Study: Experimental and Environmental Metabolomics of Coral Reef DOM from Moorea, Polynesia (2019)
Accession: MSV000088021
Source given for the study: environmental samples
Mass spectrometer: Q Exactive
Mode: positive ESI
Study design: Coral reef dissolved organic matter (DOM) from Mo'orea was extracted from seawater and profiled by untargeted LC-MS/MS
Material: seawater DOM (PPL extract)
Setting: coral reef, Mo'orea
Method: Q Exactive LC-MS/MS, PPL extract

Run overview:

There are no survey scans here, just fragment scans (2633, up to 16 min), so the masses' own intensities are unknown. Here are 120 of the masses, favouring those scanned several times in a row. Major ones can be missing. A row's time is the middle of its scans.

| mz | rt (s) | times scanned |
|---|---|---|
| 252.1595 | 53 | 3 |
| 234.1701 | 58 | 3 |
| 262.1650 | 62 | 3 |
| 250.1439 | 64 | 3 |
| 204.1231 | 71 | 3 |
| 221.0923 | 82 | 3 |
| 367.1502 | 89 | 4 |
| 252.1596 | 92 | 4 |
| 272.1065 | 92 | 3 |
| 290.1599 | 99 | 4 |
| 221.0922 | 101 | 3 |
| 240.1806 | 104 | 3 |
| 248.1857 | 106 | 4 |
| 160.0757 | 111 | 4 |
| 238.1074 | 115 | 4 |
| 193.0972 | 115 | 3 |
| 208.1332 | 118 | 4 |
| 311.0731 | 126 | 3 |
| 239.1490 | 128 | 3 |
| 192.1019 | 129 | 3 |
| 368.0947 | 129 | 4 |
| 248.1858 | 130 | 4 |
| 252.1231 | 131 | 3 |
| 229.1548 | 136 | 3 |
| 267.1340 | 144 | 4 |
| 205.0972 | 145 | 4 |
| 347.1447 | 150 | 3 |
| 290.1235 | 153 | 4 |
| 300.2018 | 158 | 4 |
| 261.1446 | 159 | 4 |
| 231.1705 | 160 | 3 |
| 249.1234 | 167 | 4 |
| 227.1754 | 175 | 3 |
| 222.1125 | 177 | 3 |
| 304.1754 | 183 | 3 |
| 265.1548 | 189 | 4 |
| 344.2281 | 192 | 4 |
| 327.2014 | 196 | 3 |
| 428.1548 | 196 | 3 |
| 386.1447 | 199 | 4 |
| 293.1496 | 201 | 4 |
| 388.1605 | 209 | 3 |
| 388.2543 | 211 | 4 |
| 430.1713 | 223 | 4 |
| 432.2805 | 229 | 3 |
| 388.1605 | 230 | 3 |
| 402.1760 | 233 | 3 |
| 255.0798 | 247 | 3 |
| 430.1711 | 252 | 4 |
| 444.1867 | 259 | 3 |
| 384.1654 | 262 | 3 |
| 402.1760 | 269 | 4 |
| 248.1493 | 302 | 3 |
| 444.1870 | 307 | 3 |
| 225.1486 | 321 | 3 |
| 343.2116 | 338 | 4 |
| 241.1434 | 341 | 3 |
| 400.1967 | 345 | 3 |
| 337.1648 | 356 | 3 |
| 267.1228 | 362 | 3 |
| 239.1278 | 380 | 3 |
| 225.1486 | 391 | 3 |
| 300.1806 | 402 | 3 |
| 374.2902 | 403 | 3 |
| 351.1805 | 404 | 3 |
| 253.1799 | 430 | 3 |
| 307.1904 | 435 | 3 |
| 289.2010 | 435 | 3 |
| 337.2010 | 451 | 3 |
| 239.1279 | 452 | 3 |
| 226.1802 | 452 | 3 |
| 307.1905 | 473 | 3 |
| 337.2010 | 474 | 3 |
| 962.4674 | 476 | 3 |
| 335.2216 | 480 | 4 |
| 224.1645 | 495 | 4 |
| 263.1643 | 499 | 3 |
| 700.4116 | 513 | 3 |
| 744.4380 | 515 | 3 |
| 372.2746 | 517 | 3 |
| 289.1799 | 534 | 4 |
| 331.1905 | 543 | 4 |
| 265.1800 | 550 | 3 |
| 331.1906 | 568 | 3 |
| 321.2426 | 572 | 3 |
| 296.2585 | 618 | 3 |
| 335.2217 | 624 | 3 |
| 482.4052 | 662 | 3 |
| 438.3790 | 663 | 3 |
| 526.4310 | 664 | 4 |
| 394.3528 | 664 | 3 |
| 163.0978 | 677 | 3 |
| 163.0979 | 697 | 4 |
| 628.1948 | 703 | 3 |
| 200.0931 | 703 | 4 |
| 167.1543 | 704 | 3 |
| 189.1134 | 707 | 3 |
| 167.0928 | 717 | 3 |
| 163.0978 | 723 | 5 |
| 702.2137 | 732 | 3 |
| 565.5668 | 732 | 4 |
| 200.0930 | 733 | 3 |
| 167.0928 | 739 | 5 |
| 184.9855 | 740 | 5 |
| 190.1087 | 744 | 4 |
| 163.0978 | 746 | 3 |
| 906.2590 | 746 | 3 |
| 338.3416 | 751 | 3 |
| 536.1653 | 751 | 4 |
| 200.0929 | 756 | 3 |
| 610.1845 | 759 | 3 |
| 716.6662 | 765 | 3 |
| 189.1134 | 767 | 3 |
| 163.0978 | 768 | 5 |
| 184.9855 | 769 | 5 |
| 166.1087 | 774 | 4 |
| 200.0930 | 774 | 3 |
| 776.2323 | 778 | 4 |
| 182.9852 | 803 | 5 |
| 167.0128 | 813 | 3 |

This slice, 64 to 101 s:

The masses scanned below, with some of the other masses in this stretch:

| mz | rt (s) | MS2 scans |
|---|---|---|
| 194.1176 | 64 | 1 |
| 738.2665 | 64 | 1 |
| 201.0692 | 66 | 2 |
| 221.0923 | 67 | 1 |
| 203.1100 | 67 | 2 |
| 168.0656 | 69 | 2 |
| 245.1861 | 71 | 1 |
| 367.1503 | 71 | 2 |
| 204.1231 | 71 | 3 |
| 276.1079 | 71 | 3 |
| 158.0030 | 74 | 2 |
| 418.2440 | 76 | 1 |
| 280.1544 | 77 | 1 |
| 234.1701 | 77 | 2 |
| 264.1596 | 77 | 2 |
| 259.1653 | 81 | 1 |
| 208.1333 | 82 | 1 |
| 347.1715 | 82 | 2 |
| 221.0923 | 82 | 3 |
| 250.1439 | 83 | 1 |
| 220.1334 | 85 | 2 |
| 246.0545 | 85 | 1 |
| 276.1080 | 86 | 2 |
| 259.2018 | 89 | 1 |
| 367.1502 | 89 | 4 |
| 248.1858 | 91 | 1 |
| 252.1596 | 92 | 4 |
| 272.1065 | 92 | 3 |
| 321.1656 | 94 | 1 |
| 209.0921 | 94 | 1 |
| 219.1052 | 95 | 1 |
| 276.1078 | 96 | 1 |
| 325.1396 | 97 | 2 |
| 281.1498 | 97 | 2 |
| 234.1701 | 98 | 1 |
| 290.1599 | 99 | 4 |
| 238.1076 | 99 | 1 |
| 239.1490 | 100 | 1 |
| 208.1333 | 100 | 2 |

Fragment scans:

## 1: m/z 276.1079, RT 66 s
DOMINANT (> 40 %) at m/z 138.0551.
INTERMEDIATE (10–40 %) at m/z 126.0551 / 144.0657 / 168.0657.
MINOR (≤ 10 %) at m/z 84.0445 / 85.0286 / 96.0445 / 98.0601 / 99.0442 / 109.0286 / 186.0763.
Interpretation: The ion is C11H18NO7+. Class: Organooxygen compounds.
Fragment ions:
  85.0286 C4H5O2+
  96.0445 C5H6NO+
  98.0601 C5H8NO+
  126.0551 C6H8NO2+
  138.0551 C7H8NO2+
  144.0657 C6H10NO3+
  168.0657 C8H10NO3+
  186.0763 C8H12NO4+ (C3H6O3 lost)

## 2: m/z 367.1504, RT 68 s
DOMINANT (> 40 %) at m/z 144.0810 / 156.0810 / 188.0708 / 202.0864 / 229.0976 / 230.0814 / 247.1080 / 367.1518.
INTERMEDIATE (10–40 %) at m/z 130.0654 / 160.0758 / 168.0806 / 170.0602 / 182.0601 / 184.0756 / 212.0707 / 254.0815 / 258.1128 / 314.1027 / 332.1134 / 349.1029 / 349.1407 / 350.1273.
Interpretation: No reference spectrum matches. Formula candidates: C17H23N2O7+, score 0.82. Top candidate: [M+H]+ of C17H22N2O7. Under C17H23N2O7+: peaks explained: 332.1134 C17H18NO6+, 314.1027 C17H16NO5+, 258.1128 C15H16NO3+, 254.0815 C15H12NO3+, 247.1080 C13H15N2O3+, 230.0814 C13H12NO3+, 229.0976 C13H13N2O2+, 202.0864 C12H12NO2+, 188.0708 C11H10NO2+, 184.0756 C12H10NO+, 182.0601 C12H8NO+, 170.0602 C11H8NO+, 168.0806 C12H10N+, 160.0758 C10H10NO+, 156.0810 C11H10N+, 144.0810 C10H10N+, 130.0654 C9H8N+. Precursor loses H2O to 349.1407, H2O + NH3 to 332.1134.

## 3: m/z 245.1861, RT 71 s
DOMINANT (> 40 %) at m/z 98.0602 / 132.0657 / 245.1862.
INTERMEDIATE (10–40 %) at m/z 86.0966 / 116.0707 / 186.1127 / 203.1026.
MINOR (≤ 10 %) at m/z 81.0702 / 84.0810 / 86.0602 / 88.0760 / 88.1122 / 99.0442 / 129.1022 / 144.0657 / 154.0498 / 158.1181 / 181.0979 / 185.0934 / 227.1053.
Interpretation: The ion is C12H25N2O3+.
Fragment ions:
  86.0602 C4H8NO+
  86.0966 C5H12N+
  98.0602 C5H8NO+
  116.0707 C5H10NO2+
  132.0657 C5H10NO3+
  158.1181 C8H16NO2+ (C4H9NO lost)
  186.1127 C9H16NO3+ (C3H9N lost)
  245.1862 C12H25N2O3+ (precursor)

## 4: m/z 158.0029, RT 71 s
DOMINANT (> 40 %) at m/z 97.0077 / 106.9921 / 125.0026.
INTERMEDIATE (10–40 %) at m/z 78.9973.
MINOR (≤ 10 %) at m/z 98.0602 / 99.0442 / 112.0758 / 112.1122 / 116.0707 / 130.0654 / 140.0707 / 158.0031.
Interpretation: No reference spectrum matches. Formula: undetermined.

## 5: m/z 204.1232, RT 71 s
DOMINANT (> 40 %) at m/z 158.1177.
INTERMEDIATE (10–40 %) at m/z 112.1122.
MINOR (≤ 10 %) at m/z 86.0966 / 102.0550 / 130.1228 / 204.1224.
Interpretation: The ion is C9H18NO4+.
Fragment ions:
  102.0550 C4H8NO2+
  112.1122 C7H14N+ (C2H4O4 lost)
  158.1177 C8H16NO2+ (CH2O2 lost)
  204.1224 C9H18NO4+ (precursor)

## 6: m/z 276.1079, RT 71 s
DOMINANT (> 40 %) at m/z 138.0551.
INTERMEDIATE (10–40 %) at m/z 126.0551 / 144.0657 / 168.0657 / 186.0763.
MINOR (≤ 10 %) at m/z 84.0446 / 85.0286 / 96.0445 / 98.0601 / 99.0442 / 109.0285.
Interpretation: Likely N-Acetylmuramic Acid, CC(=O)NC1C(O)OC(CO)C(O)C1OC(C)C(=O)O (C11H19NO8, [M+H-H2O]+). Class: Organooxygen compounds.
Fragment ions:
  85.0286 C4H5O2+
  96.0445 C5H6NO+
  98.0601 C5H8NO+
  126.0551 C6H8NO2+
  138.0551 C7H8NO2+
  144.0657 C6H10NO3+
  168.0657 C8H10NO3+
  186.0763 C8H12NO4+ (C3H6O3 lost)
Candidates, with the chance of each:
  N-Acetylmuramic Acid, CC(=O)NC1C(O)OC(CO)C(O)C1OC(C)C(=O)O as [M+H-H2O]+: 0.77
  CC(O)=NC1C2OCC(O2)C(O)C1OC(C)C(=O)O as [M+H]+: 0.13
  none of these: 0.10

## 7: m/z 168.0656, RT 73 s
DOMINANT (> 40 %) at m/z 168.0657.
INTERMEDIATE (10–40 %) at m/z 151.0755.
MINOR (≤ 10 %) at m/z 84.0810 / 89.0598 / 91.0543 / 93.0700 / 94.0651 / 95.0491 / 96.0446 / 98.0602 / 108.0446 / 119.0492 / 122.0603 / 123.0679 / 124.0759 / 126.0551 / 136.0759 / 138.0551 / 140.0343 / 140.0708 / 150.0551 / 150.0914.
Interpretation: The ion is C8H10NO3+.
Fragment ions:
  84.0810 C5H10N+ (C3O3 lost)
  91.0543 C7H7+ (CH3NO3 lost)
  93.0700 C7H9+ (CHNO3 lost)
  94.0651 C6H8N+ (C2H2O3 lost)
  95.0491 C6H7O+ (C2H3NO2 lost)
  96.0446 C5H6NO+ (C3H4O2 lost)
  98.0602 C5H8NO+ (C3H2O2 lost)
  108.0446 C6H6NO+ (C2H4O2 lost)
  122.0603 C7H8NO+ (CH2O2 lost)
  123.0679 C7H9NO+•
  124.0759 C7H10NO+ (CO2 lost)
  126.0551 C6H8NO2+ (C2H2O lost)
  138.0551 C7H8NO2+ (CH2O lost)
  140.0343 C6H6NO3+ (C2H4 lost)
  140.0708 C7H10NO2+ (CO lost)
  150.0551 C8H8NO2+ (H2O lost)
  168.0657 C8H10NO3+ (precursor)

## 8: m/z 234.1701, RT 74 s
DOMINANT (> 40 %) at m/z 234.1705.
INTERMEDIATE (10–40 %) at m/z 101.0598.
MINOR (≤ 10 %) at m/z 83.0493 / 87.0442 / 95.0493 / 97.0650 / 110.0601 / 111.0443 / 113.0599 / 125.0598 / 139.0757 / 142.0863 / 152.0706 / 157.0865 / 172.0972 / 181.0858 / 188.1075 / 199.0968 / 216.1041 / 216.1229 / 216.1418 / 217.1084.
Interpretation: Ion formula probably C11H24NO4+.
Fragment ions:
  83.0493 C5H7O+
  87.0442 C4H7O2+
  97.0650 C6H9O+
  101.0598 C5H9O2+
  111.0443 C6H7O2+
  113.0599 C6H9O2+
  125.0598 C7H9O2+
  157.0865 C8H13O3+
  172.0972 C8H14NO3+
  234.1705 C11H24NO4+ (precursor)

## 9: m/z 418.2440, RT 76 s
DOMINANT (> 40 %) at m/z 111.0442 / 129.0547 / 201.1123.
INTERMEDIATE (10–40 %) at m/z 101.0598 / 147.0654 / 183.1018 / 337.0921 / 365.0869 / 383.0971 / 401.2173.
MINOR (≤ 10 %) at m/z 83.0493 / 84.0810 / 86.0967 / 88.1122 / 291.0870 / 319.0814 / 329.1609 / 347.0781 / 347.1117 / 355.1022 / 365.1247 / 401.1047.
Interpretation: The ion is C20H36NO8+.
Fragment ions:
  83.0493 C5H7O+
  101.0598 C5H9O2+
  111.0442 C6H7O2+
  129.0547 C6H9O3+
  147.0654 C6H11O4+
  183.1018 C10H15O3+
  201.1123 C10H17O4+
  401.2173 C20H33O8+ (NH3 lost)

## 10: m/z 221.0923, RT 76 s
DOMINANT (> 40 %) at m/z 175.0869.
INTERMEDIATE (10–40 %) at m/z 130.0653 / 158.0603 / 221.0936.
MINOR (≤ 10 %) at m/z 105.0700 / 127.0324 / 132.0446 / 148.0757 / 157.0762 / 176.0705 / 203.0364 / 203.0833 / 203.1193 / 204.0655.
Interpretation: Tentatively Oxindolylalanine, NC(CC1C(=O)Nc2ccccc21)C(=O)O (C11H12N2O3, [M+H]+).
Fragment ions:
  130.0653 C9H8N+ (C2H5NO3 lost)
  132.0446 C8H6NO+ (C3H7NO2 lost)
  157.0762 C10H9N2+ (CH2O2 + H2O lost)
  158.0603 C10H8NO+ (CH5NO2 lost)
  175.0869 C10H11N2O+ (CH2O2 lost)
  204.0655 C11H10NO3+ (NH3 lost)
  221.0936 C11H13N2O3+ (precursor)
Candidates for C11H12N2O3 [M+H]+, with the chance of each:
  Oxindolylalanine, NC(CC1C(=O)Nc2ccccc21)C(=O)O: 0.63
  O=C(O)C1CC2c3ccccc3NOC2N1: 0.04
  2-(3-amino-2-oxo-3,4-dihydro-1H-quinolin-4-yl)acetic acid, NC1C(=O)Nc2ccccc2C1CC(=O)O: 0.04
  O=C(O)C1CC2(O)c3ccccc3NC2N1: 0.03
  none of these: 0.26

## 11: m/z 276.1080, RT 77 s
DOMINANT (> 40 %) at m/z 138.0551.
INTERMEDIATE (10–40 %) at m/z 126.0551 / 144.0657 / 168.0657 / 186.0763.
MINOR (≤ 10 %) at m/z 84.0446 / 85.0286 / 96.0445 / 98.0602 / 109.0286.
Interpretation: Likely N-Acetylmuramic Acid, CC(=O)NC1C(O)OC(CO)C(O)C1OC(C)C(=O)O (C11H19NO8, [M+H-H2O]+). Class: Organooxygen compounds.
Fragment ions:
  96.0445 C5H6NO+
  98.0602 C5H8NO+
  126.0551 C6H8NO2+
  138.0551 C7H8NO2+
  144.0657 C6H10NO3+
  168.0657 C8H10NO3+
  186.0763 C8H12NO4+ (C3H6O3 lost)
Candidates, with the chance of each:
  N-Acetylmuramic Acid, CC(=O)NC1C(O)OC(CO)C(O)C1OC(C)C(=O)O as [M+H-H2O]+: 0.77
  CC(O)=NC1C2OCC(O2)C(O)C1OC(C)C(=O)O as [M+H]+: 0.13
  none of these: 0.10

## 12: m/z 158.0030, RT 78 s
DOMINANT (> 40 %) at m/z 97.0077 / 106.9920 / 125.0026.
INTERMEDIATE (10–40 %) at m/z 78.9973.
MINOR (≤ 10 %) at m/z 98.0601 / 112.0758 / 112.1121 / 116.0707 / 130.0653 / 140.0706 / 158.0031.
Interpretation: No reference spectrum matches. Formula: undetermined.

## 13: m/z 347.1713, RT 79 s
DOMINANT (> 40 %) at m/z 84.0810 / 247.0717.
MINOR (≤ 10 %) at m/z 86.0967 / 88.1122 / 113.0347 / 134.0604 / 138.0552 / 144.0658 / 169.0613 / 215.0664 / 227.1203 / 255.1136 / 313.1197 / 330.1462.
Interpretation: C17H23N4O4+; most likely C17H22N4O4 as [M+H]+. No structure assigned.
Fragment ions:
  84.0810 C5H10N+
  113.0347 C4H5N2O2+
  134.0604 C8H8NO+
  138.0552 C7H8NO2+
  169.0613 C7H9N2O3+
  247.0717 C12H11N2O4+
Candidates for C17H22N4O4 [M+H]+, with the chance of each:
  Chromophore (lys-tyr-gly), NCCCCC(N)C1=NC(=Cc2ccc(O)cc2)C(=O)N1CC(=O)O: 0.41
  none of these: 0.59

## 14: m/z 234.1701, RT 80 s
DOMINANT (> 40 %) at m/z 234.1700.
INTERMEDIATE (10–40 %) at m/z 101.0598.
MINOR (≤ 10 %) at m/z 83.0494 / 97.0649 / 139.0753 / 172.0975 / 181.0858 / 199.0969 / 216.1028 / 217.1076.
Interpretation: Ion formula probably C11H24NO4+.
Fragment ions:
  83.0494 C5H7O+
  97.0649 C6H9O+
  101.0598 C5H9O2+
  139.0753 C8H11O2+
  172.0975 C8H14NO3+
  234.1700 C11H24NO4+ (precursor)

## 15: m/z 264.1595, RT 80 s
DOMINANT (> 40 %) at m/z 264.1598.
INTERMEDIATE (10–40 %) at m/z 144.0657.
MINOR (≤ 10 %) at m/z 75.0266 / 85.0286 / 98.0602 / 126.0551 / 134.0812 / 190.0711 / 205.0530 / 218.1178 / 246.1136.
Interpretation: The ion is C15H22NO3+.
Fragment ions:
  85.0286 C4H5O2+
  144.0657 C6H10NO3+
  264.1598 C15H22NO3+ (precursor)

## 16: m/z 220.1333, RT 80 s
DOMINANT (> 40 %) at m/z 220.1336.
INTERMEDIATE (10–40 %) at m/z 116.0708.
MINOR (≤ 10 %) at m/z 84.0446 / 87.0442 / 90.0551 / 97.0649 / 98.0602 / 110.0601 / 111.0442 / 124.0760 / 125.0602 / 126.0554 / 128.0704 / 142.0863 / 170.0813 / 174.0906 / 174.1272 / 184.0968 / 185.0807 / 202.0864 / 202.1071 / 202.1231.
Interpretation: The ion is C13H18NO2+.
Fragment ions:
  84.0446 C4H6NO+
  87.0442 C4H7O2+
  90.0551 C3H8NO2+
  97.0649 C6H9O+
  98.0602 C5H8NO+
  110.0601 C6H8NO+
  111.0442 C6H7O2+
  116.0708 C5H10NO2+
  124.0760 C7H10NO+ (C6H8O lost)
  125.0602 C7H9O2+ (C6H9N lost)
  126.0554 C6H8NO2+ (C7H10 lost)
  128.0704 C6H10NO2+ (C7H8 lost)
  142.0863 C7H12NO2+ (C6H6 lost)
  174.0906 C11H12NO+ (C2H6O lost)
  174.1272 C12H16N+ (CH2O2 lost)
  202.1231 C13H16NO+ (H2O lost)
  220.1336 C13H18NO2+ (precursor)

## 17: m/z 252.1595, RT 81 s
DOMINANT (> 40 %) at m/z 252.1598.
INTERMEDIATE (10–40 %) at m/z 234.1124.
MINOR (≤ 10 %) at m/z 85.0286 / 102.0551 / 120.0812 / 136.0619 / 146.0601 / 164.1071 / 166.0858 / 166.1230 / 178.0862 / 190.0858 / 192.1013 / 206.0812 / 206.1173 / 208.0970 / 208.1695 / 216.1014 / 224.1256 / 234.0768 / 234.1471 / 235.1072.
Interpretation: Ion formula probably C14H22NO3+.

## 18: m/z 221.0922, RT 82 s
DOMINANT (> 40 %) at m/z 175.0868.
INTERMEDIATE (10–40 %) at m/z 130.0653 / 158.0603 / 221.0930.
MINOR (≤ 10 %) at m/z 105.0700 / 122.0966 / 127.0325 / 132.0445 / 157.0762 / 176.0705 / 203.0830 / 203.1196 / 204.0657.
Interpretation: Tentatively Oxindolylalanine, NC(CC1C(=O)Nc2ccccc21)C(=O)O (C11H12N2O3, [M+H]+).
Fragment ions:
  105.0700 C8H9+
  130.0653 C9H8N+ (C2H5NO3 lost)
  132.0445 C8H6NO+ (C3H7NO2 lost)
  157.0762 C10H9N2+ (CH2O2 + H2O lost)
  158.0603 C10H8NO+ (CH5NO2 lost)
  175.0868 C10H11N2O+ (CH2O2 lost)
  221.0930 C11H13N2O3+ (precursor)
Candidates for C11H12N2O3 [M+H]+, with the chance of each:
  Oxindolylalanine, NC(CC1C(=O)Nc2ccccc21)C(=O)O: 0.64
  O=C(O)C1CC2c3ccccc3NOC2N1: 0.04
  2-(3-amino-2-oxo-3,4-dihydro-1H-quinolin-4-yl)acetic acid, NC1C(=O)Nc2ccccc2C1CC(=O)O: 0.04
  O=C(O)C1CC2(O)c3ccccc3NC2N1: 0.03
  none of these: 0.25

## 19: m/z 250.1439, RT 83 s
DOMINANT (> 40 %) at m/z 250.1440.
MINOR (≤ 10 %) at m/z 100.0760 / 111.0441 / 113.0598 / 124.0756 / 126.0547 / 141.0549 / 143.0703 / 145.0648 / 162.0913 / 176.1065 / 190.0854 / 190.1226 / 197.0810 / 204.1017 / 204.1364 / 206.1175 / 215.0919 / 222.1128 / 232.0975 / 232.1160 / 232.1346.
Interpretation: The ion is C14H20NO3+.
Fragment ions:
  100.0760 C5H10NO+
  111.0441 C6H7O2+
  113.0598 C6H9O2+
  124.0756 C7H10NO+
  126.0547 C6H8NO2+
  141.0549 C7H9O3+
  143.0703 C7H11O3+
  145.0648 C10H9O+
  162.0913 C10H12NO+ (C4H8O2 lost)
  176.1065 C11H14NO+ (C3H6O2 lost)
  190.0854 C11H12NO2+ (C3H8O lost)
  190.1226 C12H16NO+ (C2H4O2 lost)
  204.1017 C12H14NO2+ (C2H6O lost)
  206.1175 C12H16NO2+ (C2H4O lost)
  222.1128 C12H16NO3+ (C2H4 lost)
  250.1440 C14H20NO3+ (precursor)

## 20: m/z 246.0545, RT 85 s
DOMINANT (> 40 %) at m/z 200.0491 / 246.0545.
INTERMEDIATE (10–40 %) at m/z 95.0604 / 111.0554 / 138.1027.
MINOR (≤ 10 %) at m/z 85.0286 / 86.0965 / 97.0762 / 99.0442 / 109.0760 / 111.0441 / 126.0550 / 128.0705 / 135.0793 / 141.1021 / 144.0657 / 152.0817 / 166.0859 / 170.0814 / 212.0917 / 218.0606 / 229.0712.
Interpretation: Ion formula probably C8H12N3O4S+.
Fragment ions:
  85.0286 C4H5O2+
  86.0965 C5H12N+
  95.0604 C5H7N2+
  97.0762 C5H9N2+
  99.0442 C5H7O2+
  109.0760 C6H9N2+
  111.0441 C6H7O2+
  111.0554 C5H7N2O+
  126.0550 C6H8NO2+
  128.0705 C6H10NO2+
  138.1027 C7H12N3+
  144.0657 C6H10NO3+
  152.0817 C7H10N3O+ (CH2O3S lost)
  170.0814 C8H12NO3+ (N2OS lost)
  200.0491 C7H10N3O2S+ (CH2O2 lost)
  246.0545 C8H12N3O4S+ (precursor)

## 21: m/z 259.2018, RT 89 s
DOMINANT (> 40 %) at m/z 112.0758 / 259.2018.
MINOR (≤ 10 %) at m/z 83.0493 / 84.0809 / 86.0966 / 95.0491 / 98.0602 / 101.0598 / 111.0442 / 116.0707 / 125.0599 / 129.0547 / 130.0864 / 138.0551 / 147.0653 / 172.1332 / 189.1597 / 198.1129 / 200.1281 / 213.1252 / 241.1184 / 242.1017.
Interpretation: Ion formula probably C13H27N2O3+.
Fragment ions:
  84.0809 C5H10N+
  98.0602 C5H8NO+
  101.0598 C5H9O2+
  111.0442 C6H7O2+
  112.0758 C6H10NO+
  116.0707 C5H10NO2+
  129.0547 C6H9O3+
  130.0864 C6H12NO2+
  138.0551 C7H8NO2+
  172.1332 C9H18NO2+ (C4H9NO lost)
  200.1281 C10H18NO3+ (C3H9N lost)
  259.2018 C13H27N2O3+ (precursor)

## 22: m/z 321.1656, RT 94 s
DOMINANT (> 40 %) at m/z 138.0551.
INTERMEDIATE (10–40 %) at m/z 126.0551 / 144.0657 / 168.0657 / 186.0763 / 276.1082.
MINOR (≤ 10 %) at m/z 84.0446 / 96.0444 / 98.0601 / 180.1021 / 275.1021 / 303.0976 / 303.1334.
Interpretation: The ion is C13H25N2O7+. Class: Organooxygen compounds.
Fragment ions:
  98.0601 C5H8NO+
  126.0551 C6H8NO2+
  138.0551 C7H8NO2+
  144.0657 C6H10NO3+
  168.0657 C8H10NO3+
  180.1021 C10H14NO2+
  186.0763 C8H12NO4+
  276.1082 C11H18NO7+ (C2H7N lost)

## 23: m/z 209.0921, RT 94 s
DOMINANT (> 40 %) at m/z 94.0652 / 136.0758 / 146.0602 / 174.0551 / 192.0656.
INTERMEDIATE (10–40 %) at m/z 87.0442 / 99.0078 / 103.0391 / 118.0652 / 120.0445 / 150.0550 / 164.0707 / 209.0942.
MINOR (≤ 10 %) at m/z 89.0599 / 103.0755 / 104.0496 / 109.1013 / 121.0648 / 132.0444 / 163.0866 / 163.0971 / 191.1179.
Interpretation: Putatively Kynurenine (C10H12N2O3, [M+H]+): c1(C(=O)CC(N)C(=O)O)ccccc1N. Belongs to Organooxygen compounds.
Fragment ions:
  94.0652 C6H8N+
  99.0078 C4H3O3+
  104.0496 C7H6N+
  118.0652 C8H8N+ (C2H5NO3 lost)
  120.0445 C7H6NO+ (C3H7NO2 lost)
  132.0444 C8H6NO+ (C2H7NO2 lost)
  136.0758 C8H10NO+ (C2H3NO2 lost)
  146.0602 C9H8NO+ (CH5NO2 lost)
  150.0550 C8H8NO2+ (C2H5NO lost)
  163.0866 C9H11N2O+ (CH2O2 lost)
  164.0707 C9H10NO2+ (CH3NO lost)
  174.0551 C10H8NO2+ (H2O + NH3 lost)
  192.0656 C10H10NO3+ (NH3 lost)
  209.0942 C10H13N2O3+ (precursor)

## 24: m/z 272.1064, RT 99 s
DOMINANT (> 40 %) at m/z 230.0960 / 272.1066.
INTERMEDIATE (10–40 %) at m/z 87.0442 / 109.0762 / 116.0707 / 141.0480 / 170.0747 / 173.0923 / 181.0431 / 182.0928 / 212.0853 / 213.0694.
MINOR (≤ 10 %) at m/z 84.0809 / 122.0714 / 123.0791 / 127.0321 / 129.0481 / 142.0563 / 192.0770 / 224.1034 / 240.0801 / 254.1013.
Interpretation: C11H18N3O3S+; most likely C11H17N3O3S as [M+H]+. No structure assigned. Class: Carboxylic acids and derivatives.
Fragment ions:
  84.0809 C5H10N+
  87.0442 C4H7O2+
  109.0762 C6H9N2+
  116.0707 C5H10NO2+
  122.0714 C6H8N3+
  127.0321 C5H7N2S+
  129.0481 C5H9N2S+
  141.0480 C6H9N2S+
  170.0747 C7H12N3S+
  173.0923 C7H13N2O3+ (C4H5NS lost)
  181.0431 C8H9N2OS+ (C3H9NO2 lost)
  182.0928 C8H12N3O2+ (C3H6OS lost)
  192.0770 C9H10N3O2+
  212.0853 C9H14N3OS+ (C2H4O2 lost)
  213.0694 C9H13N2O2S+ (C2H5NO lost)
  224.1034 C10H14N3O3+ (CH4S lost)
  230.0960 C9H16N3O2S+ (C2H2O lost)
  240.0801 C10H14N3O2S+ (CH4O lost)
  272.1066 C11H18N3O3S+ (precursor)
Candidates for C11H17N3O3S [M+H]+, with the chance of each:
  COC(=O)C(Cc1c(SC)ncn1C)NC(C)=O (in silico): 0.11
  none of these: 0.89

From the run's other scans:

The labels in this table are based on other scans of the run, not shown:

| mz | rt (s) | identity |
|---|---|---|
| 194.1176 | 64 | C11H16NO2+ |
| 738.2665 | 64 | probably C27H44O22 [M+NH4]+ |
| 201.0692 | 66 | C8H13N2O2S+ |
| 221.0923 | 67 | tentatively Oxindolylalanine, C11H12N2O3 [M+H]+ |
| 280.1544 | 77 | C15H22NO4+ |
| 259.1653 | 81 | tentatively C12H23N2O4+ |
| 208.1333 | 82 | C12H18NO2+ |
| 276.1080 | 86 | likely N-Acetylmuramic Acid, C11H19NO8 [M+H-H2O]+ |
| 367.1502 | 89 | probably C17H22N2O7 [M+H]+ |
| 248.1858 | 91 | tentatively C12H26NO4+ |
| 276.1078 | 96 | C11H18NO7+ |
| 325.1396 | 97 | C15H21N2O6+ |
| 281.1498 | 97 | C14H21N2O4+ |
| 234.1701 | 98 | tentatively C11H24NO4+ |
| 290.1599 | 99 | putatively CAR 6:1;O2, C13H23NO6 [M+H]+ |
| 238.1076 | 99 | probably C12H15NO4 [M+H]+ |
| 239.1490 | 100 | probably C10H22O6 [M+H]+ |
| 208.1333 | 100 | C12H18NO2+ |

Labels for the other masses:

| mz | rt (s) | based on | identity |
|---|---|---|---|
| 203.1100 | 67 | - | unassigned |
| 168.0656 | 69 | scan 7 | C8H10NO3+ |
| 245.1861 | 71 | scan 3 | C12H25N2O3+ |
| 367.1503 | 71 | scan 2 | unassigned |
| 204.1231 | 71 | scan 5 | C9H18NO4+ |
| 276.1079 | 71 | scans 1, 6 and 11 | likely N-Acetylmuramic Acid, C11H19NO8 [M+H-H2O]+ |
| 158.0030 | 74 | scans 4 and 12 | unassigned |
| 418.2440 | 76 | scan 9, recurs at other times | C20H36NO8+ (perhaps background, or a peak's tail) |
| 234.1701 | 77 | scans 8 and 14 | tentatively C11H24NO4+ |
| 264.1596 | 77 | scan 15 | C15H22NO3+ |
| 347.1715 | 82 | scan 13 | probably C17H22N4O4 [M+H]+ |
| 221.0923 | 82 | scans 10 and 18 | tentatively Oxindolylalanine, C11H12N2O3 [M+H]+ |
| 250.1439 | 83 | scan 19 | C14H20NO3+ |
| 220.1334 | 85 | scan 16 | C13H18NO2+ |
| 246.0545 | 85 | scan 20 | tentatively C8H12N3O4S+ |
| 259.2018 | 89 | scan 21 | tentatively C13H27N2O3+ |
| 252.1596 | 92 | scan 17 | tentatively C14H22NO3+ |
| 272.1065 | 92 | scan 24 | probably C11H17N3O3S [M+H]+ |
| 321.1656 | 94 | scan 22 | C13H25N2O7+ |
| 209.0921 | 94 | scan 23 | putatively Kynurenine, C10H12N2O3 [M+H]+ |
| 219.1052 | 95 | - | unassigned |